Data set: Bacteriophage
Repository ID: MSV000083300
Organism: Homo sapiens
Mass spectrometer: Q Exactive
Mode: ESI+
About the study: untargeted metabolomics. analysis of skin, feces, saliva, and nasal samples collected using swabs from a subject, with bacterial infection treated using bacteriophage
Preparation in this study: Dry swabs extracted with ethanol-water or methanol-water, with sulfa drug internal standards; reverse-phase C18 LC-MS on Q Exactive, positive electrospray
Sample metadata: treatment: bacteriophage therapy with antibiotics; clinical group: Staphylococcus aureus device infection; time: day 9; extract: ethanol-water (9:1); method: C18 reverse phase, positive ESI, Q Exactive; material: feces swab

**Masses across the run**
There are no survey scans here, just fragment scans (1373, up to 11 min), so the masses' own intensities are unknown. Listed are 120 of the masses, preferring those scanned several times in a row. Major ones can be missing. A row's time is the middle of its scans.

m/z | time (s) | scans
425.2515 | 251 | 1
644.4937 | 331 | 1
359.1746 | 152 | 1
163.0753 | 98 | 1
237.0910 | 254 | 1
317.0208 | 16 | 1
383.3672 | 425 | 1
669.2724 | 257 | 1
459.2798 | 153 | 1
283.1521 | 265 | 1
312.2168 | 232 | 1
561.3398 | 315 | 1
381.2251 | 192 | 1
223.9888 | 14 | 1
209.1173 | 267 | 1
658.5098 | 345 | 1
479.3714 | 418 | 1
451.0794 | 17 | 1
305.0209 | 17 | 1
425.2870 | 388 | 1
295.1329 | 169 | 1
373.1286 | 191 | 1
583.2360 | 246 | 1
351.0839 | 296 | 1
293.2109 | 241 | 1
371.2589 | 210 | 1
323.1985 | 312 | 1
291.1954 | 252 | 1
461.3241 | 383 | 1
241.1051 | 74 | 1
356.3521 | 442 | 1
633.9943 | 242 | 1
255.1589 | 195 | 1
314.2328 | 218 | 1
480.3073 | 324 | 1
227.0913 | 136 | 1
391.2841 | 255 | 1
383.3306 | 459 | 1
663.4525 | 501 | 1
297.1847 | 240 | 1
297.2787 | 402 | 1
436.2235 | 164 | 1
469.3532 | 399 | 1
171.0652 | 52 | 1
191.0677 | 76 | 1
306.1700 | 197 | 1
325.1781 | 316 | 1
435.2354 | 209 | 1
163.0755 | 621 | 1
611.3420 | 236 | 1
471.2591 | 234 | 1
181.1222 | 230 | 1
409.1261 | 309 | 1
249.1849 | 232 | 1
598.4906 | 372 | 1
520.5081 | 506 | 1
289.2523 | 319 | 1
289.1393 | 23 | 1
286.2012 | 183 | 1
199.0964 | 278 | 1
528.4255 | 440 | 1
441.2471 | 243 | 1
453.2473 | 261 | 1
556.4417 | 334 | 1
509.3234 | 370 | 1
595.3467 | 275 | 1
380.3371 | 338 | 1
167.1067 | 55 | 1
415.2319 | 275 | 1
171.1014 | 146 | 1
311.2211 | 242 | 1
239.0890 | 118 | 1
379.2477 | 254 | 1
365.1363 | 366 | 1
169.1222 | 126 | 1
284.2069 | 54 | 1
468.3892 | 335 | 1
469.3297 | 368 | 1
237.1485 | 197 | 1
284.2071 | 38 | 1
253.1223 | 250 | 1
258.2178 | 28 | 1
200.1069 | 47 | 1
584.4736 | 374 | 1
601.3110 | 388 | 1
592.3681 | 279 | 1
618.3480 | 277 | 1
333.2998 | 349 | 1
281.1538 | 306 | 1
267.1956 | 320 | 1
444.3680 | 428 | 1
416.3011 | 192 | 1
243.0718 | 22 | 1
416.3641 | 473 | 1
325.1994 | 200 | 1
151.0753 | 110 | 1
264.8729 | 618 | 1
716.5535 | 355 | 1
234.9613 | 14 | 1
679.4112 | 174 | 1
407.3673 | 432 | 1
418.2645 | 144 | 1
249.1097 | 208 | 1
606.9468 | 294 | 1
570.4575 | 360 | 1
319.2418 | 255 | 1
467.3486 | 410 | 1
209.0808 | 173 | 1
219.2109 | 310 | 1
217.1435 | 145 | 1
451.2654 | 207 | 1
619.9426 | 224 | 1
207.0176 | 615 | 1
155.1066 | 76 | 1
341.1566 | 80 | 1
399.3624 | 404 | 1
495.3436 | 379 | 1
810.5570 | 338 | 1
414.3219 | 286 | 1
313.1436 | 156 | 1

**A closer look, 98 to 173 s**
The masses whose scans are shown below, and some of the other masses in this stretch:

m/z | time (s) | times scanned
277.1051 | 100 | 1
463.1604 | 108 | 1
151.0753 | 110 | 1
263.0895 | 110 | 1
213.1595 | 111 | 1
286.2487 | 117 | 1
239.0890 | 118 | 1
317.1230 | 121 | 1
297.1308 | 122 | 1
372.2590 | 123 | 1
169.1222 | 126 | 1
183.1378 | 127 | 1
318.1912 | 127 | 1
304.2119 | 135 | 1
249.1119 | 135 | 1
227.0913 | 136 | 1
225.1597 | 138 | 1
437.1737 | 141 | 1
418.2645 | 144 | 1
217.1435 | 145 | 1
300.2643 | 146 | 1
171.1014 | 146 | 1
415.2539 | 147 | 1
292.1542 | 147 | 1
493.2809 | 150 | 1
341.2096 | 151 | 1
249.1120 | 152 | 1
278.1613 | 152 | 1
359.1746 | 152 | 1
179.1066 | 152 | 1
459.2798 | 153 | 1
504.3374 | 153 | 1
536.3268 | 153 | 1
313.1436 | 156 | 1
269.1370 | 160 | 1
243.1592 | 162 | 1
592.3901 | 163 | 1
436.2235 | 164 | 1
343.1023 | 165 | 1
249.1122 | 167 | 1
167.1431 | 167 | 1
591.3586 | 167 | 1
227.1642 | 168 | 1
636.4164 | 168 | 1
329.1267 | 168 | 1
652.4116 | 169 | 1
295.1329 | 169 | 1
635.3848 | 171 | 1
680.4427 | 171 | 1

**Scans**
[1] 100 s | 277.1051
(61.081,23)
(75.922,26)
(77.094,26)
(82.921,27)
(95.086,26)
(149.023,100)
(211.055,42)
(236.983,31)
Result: Ion formula probably C13H18NaO5+. This scan alone may not settle the call. Some main peaks are unassigned, so the spectrum may be mixed.

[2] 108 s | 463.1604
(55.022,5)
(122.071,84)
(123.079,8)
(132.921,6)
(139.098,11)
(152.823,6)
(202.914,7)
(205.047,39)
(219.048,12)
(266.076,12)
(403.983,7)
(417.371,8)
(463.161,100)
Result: By mass alone: 139.098 C6H11N4+, 122.071 C6H8N3+. Candidate ion formulas, none certain: C16H27N6O8S+ 0.10.

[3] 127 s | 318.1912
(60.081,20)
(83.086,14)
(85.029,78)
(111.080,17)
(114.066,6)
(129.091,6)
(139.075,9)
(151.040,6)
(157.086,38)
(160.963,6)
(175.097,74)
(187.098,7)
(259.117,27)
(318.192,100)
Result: A weak lead: CAR 8:1;O2, C15H27NO6, [M+H]+. Confidence 0.67.
Peak formulas, by exact mass: 318.192: C15H28NO6+ precursor; 259.117: C12H19O6+ (loss of C3H9N); 175.097: C8H15O4+; 157.086: C8H13O3+; 151.040: C8H7O3+; 139.075: C8H11O2+; 129.091: C7H13O2+; 111.080: C7H11O+; 85.029: C4H5O2+; 83.086: C6H11+; 60.081: C3H10N+

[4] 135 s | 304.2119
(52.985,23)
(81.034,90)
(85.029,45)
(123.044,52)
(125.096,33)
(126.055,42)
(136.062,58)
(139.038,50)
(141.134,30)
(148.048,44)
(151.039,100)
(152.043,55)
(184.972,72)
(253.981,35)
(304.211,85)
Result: Ion formula probably C15H30NO5+. This scan alone may not settle the call.

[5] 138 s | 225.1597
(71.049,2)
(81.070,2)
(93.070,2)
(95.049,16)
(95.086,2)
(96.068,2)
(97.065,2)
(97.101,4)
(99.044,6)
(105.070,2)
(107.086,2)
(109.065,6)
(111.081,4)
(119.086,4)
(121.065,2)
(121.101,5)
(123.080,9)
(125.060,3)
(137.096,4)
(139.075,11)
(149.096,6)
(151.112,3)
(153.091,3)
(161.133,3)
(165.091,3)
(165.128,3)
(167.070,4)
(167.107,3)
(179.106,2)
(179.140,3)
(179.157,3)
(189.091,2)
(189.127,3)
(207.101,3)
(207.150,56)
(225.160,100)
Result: C12H21N2O2+; most likely C12H20N2O2 as [M+H]+. No structure assigned.

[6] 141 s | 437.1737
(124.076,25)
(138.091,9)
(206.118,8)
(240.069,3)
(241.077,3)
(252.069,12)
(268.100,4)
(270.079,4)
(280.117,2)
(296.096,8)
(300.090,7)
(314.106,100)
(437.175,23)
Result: By mass alone: 138.091 C8H12NO+, 124.076 C7H10NO+. Candidate ion formulas, none certain: C21H29N2O6S+ 0.41.

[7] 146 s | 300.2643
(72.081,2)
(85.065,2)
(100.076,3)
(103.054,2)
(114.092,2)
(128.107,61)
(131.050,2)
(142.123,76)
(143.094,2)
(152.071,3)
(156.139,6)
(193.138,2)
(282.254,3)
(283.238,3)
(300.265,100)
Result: Ion formula probably C16H34N3O2+. This scan alone may not settle the call. Confidence 0.89.
Peak formulas, by exact mass: 300.265: C16H34N3O2+ precursor; 283.238: C16H31N2O2+ (loss of NH3); 156.139: C9H18NO+; 142.123: C8H16NO+; 128.107: C7H14NO+

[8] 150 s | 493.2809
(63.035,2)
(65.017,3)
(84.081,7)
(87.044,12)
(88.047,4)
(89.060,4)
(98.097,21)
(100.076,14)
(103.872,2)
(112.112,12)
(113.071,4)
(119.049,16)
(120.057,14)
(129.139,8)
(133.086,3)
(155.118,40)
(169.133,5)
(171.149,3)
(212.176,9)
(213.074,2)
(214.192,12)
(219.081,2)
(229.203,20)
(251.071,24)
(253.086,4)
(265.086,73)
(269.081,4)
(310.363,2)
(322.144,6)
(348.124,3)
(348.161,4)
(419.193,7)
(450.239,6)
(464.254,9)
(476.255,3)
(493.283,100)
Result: [M+H]+ of C28H36N4O4; a weak lead is O=C1C2c3cc(ccc3OC2c2ccc(O)cc2)C2CC(O)=NCCCN1CCCCNCCCN2 or something close to it. Confidence 0.52. Class: 2-arylbenzofuran flavonoids.
Structure candidates for C28H36N4O4 [M+H]+, most likely first: O=C1C2c3cc(ccc3OC2c2ccc(O)cc2)C2CC(O)=NCCCN1CCCCNCCCN2 0.35; O=C1CC2NCCCNCCCCN(CCCN1)C(=O)C=Cc1ccc(O)c(c1)Oc1ccc2cc1 0.12; O=C1CC2NCCCNCCCCN(CCCN1)C(=O)C1c3c(cccc32)OC1c1ccc(O)cc1 0.11; O=C1CC2NCCCCNCCCN(CCCN1)C(=O)C1c3cc2ccc3OC1c1ccc(O)cc1 0.06; something else 0.36
Peak formulas, by exact mass: 493.283: C28H37N4O4+ precursor; 476.255: C28H34N3O4+ (loss of NH3); 464.254: C27H34N3O4+ (loss of CH3N); 450.239: C26H32N3O4+ (loss of C2H5N); 348.124: C21H18NO4+; 322.144: C20H20NO3+; 269.081: C16H13O4+; 265.086: C17H13O3+; 253.086: C16H13O3+; 251.071: C16H11O3+; 229.203: C11H25N4O+; 214.192: C11H24N3O+; 212.176: C11H22N3O+; 169.133: C9H17N2O+; 155.118: C8H15N2O+; 129.139: C7H17N2+; 120.057: C8H8O+•; 119.049: C8H7O+; 113.071: C5H9N2O+; 112.112: C7H14N+; 100.076: C5H10NO+; 98.097: C6H12N+; 87.044: C4H7O2+; 84.081: C5H10N+

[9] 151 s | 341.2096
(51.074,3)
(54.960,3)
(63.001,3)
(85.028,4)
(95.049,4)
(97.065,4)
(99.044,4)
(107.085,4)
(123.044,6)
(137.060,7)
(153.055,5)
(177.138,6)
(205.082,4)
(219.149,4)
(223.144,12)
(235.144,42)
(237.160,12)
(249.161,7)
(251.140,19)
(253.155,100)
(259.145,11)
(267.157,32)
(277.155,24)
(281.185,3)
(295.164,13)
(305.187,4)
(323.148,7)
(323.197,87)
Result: Ion formula probably C17H29N2O5+. Confidence 0.79.
Peak formulas, by exact mass: 323.197: C17H27N2O4+ (loss of H2O); 305.187: C17H25N2O3+ (loss of 2 H2O); 277.155: C15H21N2O3+; 259.145: C15H19N2O2+; 253.155: C13H21N2O3+ (loss of C4H8O2); 251.140: C13H19N2O3+ (loss of C4H10O2); 249.161: C14H21N2O2+ (loss of C3H8O3); 237.160: C13H21N2O2+; 235.144: C13H19N2O2+; 223.144: C12H19N2O2+; 205.082: C7H13N2O5+; 177.138: C11H17N2+; 153.055: C8H9O3+; 137.060: C8H9O2+; 123.044: C7H7O2+; 107.085: C8H11+; 99.044: C5H7O2+; 97.065: C6H9O+

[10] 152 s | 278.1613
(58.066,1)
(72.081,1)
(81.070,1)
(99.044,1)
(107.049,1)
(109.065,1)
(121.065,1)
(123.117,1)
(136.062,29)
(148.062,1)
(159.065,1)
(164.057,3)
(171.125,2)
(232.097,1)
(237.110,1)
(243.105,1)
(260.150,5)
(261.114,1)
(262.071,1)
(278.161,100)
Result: Ion formula probably C13H20N5O2+. Confidence 0.51.
Structure candidates for C13H19N5O2 [M+H]+, most likely first: CCCC=CC(O)C(CO)n1cnc2c(N)ncnc21 (in silico) 0.11; something else 0.89
Peak formulas, by exact mass: 278.161: C13H20N5O2+ precursor; 260.150: C13H18N5O+ (loss of H2O); 164.057: C6H6N5O+; 136.062: C5H6N5+; 58.066: C3H8N+

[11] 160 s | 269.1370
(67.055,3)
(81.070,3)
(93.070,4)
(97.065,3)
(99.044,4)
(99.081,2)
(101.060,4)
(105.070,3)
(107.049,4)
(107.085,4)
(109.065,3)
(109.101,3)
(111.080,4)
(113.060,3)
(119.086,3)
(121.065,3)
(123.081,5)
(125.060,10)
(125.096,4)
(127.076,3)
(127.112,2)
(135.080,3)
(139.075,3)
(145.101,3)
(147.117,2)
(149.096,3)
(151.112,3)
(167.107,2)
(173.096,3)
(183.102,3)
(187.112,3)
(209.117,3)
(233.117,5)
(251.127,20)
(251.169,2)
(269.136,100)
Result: Mass differences fit H2O to 251.127, C6H10O5 to 107.085. By mass alone: 167.107 C10H15O2+, 151.112 C10H15O+, 149.096 C10H13O+, 147.117 C11H15+, 145.101 C11H13+, 135.080 C9H11O+, 127.112 C8H15O+, 127.076 C7H11O2+, 125.096 C8H13O+, 125.060 C7H9O2+, 123.081 C8H11O+, 121.065 C8H9O+, 119.086 C9H11+, 113.060 C6H9O2+, 111.080 C7H11O+, 109.101 C8H13+, 109.065 C7H9O+, 107.085 C8H11+, 107.049 C7H7O+, 105.070 C8H9+, 101.060 C5H9O2+, 99.081 C6H11O+, 99.044 C5H7O2+, 97.065 C6H9O+, 93.070 C7H9+, 81.070 C6H9+, 67.055 C5H7+.

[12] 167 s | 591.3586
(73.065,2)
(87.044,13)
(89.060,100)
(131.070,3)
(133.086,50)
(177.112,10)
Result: Neutral formula C26H54O14 ([M+H]+); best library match HO-PEG13-OH, SMILES OCCOCCOCCOCCOCCOCCOCCOCCOCCOCCOCCOCCOCCO.
Peak formulas, by exact mass: 177.112: C8H17O4+; 133.086: C6H13O3+; 131.070: C6H11O3+; 89.060: C4H9O2+; 87.044: C4H7O2+

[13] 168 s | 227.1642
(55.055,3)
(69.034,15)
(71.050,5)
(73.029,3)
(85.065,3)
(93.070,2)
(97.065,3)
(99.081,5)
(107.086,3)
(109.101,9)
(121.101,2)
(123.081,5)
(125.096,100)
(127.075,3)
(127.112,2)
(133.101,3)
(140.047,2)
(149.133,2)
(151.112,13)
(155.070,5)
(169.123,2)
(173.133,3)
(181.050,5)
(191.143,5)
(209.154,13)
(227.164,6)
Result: Ion formula C13H23O3+; adduct and structure open. Confidence 1.00.
Peak formulas, by exact mass: 227.164: C13H23O3+ precursor; 209.154: C13H21O2+ (loss of H2O); 191.143: C13H19O+ (loss of 2 H2O); 155.070: C8H11O3+ (loss of C5H12); 151.112: C10H15O+ (loss of C3H8O2); 125.096: C8H13O+; 123.081: C8H11O+; 109.101: C8H13+; 99.081: C6H11O+; 71.050: C4H7O+; 69.034: C4H5O+

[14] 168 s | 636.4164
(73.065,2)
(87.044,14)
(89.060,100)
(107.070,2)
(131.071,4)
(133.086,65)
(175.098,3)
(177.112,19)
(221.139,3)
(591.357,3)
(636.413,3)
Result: C28H62NO14+; most likely C28H58O14 as [M+NH4]+. No structure assigned. Confidence 0.94. Class: Organooxygen compounds.
Structure candidates for C28H58O14 [M+NH4]+, most likely first: CCOCCOCCOCCOCCOCCOCCOCCOCCOCCOCCOCCOCCOCCO 0.19; OCCOCCOCCOCCOCCOCCOCCCCOCCOCCOCCOCCOCCOCCO (in silico) 0.13; something else 0.68
Peak formulas, by exact mass: 636.413: C28H62NO14+ precursor; 177.112: C8H17O4+; 133.086: C6H13O3+; 131.071: C6H11O3+; 89.060: C4H9O2+; 87.044: C4H7O2+

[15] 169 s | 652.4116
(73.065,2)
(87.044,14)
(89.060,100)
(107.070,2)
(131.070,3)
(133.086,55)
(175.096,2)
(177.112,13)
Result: [M+NH4]+ of C28H58O15. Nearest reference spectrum HO-PEG14-OH, OCCOCCOCCOCCOCCOCCOCCOCCOCCOCCOCCOCCOCCOCCO; the fit is partial, so an isomer is as likely.
Peak formulas, by exact mass: 177.112: C8H17O4+; 175.096: C8H15O4+; 133.086: C6H13O3+; 131.070: C6H11O3+; 89.060: C4H9O2+; 87.044: C4H7O2+; 73.065: C4H9O+

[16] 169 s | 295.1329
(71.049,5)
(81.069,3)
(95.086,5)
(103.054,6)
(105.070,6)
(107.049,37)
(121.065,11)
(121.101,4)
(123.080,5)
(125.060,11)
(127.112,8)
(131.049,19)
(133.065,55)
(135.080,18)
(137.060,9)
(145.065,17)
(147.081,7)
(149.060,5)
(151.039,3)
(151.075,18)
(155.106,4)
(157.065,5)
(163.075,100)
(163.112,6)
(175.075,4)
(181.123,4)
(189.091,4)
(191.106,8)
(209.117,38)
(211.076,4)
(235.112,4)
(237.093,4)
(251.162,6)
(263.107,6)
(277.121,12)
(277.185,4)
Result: Ion formula probably C19H19O3+. Confidence 0.56.
Peak formulas, by exact mass: 263.107: C18H15O2+ (loss of CH4O); 211.076: C14H11O2+ (loss of C5H8O); 191.106: C12H15O2+; 189.091: C12H13O2+; 175.075: C11H11O2+; 163.112: C11H15O+; 163.075: C10H11O2+; 157.065: C11H9O+; 151.075: C9H11O2+; 149.060: C9H9O2+; 147.081: C10H11O+; 145.065: C10H9O+; 137.060: C8H9O2+; 135.080: C9H11O+; 133.065: C9H9O+; 131.049: C9H7O+; 125.060: C7H9O2+; 123.080: C8H11O+; 121.101: C9H13+; 121.065: C8H9O+; 107.049: C7H7O+; 105.070: C8H9+; 103.054: C8H7+; 95.086: C7H11+; 71.049: C4H7O+

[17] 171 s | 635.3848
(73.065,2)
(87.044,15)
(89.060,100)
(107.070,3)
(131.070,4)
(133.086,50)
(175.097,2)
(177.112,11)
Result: Elutes with scan 15, and the two masses fit one molecule, C28H58O15, as [M+NH4]+ there and [M+H]+ here. [M+H]+ of C28H58O15, probably HO-PEG14-OH, OCCOCCOCCOCCOCCOCCOCCOCCOCCOCCOCCOCCOCCOCCO. Confidence 0.83. Class: Organooxygen compounds.
Structure candidates for C28H58O15 [M+H]+, most likely first: HO-PEG14-OH, OCCOCCOCCOCCOCCOCCOCCOCCOCCOCCOCCOCCOCCOCCO 0.83; something else 0.17
Peak formulas, by exact mass: 177.112: C8H17O4+; 133.086: C6H13O3+; 89.060: C4H9O2+; 87.044: C4H7O2+

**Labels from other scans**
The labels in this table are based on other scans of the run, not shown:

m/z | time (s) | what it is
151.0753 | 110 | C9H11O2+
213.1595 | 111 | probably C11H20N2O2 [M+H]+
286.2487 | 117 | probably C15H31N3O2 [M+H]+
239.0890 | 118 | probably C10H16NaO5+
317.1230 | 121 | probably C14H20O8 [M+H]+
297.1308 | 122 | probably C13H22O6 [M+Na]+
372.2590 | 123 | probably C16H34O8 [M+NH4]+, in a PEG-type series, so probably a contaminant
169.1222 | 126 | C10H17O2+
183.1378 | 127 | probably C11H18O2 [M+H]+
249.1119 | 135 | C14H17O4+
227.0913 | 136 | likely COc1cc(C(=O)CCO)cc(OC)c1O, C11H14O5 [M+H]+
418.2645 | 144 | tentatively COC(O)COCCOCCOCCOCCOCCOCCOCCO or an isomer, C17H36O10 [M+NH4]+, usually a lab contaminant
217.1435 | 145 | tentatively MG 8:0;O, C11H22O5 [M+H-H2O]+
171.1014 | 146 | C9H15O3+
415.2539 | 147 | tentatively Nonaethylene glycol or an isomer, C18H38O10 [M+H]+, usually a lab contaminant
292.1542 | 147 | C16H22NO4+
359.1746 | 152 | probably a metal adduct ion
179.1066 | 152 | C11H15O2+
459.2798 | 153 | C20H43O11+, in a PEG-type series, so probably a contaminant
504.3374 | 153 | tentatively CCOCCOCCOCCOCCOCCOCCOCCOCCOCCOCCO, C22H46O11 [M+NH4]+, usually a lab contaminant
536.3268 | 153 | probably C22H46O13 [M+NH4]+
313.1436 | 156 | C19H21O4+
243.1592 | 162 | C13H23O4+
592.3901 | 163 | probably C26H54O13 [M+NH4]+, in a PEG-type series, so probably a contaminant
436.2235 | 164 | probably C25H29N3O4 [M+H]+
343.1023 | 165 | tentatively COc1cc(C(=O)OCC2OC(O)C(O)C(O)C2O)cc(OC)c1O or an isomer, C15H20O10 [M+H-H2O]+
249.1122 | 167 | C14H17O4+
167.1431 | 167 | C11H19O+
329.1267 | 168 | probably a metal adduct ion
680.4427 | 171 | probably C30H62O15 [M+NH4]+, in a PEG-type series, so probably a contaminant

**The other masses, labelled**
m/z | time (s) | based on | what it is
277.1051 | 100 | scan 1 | tentatively C13H18NaO5+ (the spectrum may be mixed)
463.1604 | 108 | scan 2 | unlabelled
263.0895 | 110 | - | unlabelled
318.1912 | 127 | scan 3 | tentatively CAR 8:1;O2, C15H27NO6 [M+H]+
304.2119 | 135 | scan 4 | tentatively C15H30NO5+
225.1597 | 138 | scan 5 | probably C12H20N2O2 [M+H]+
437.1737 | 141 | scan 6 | unlabelled
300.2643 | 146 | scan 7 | tentatively C16H34N3O2+
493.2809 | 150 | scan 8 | tentatively O=C1C2c3cc(ccc3OC2c2ccc(O)cc2)C2CC(O)=NCCCN1CCCCNCCCN2 or an isomer, C28H36N4O4 [M+H]+
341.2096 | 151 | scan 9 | tentatively C17H29N2O5+
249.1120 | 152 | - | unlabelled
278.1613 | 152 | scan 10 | tentatively C13H20N5O2+
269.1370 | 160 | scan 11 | unlabelled
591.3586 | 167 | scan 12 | putatively HO-PEG13-OH, C26H54O14 [M+H]+, usually a lab contaminant
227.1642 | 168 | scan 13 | C13H23O3+
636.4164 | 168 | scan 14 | probably C28H58O14 [M+NH4]+, in a PEG-type series, so probably a contaminant
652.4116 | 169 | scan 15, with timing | probably [M+NH4]+ of the molecule that gives 635.3848 (likely HO-PEG14-OH), usually a lab contaminant
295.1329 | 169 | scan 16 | tentatively C19H19O3+
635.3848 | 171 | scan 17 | likely HO-PEG14-OH, C28H58O15 [M+H]+, usually a lab contaminant

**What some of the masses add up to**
- At 171 s, 2 masses probably come from one molecule, likely HO-PEG14-OH (C28H58O15), usually a lab contaminant: 635.3848 [M+H]+ and 652.4116 [M+NH4]+.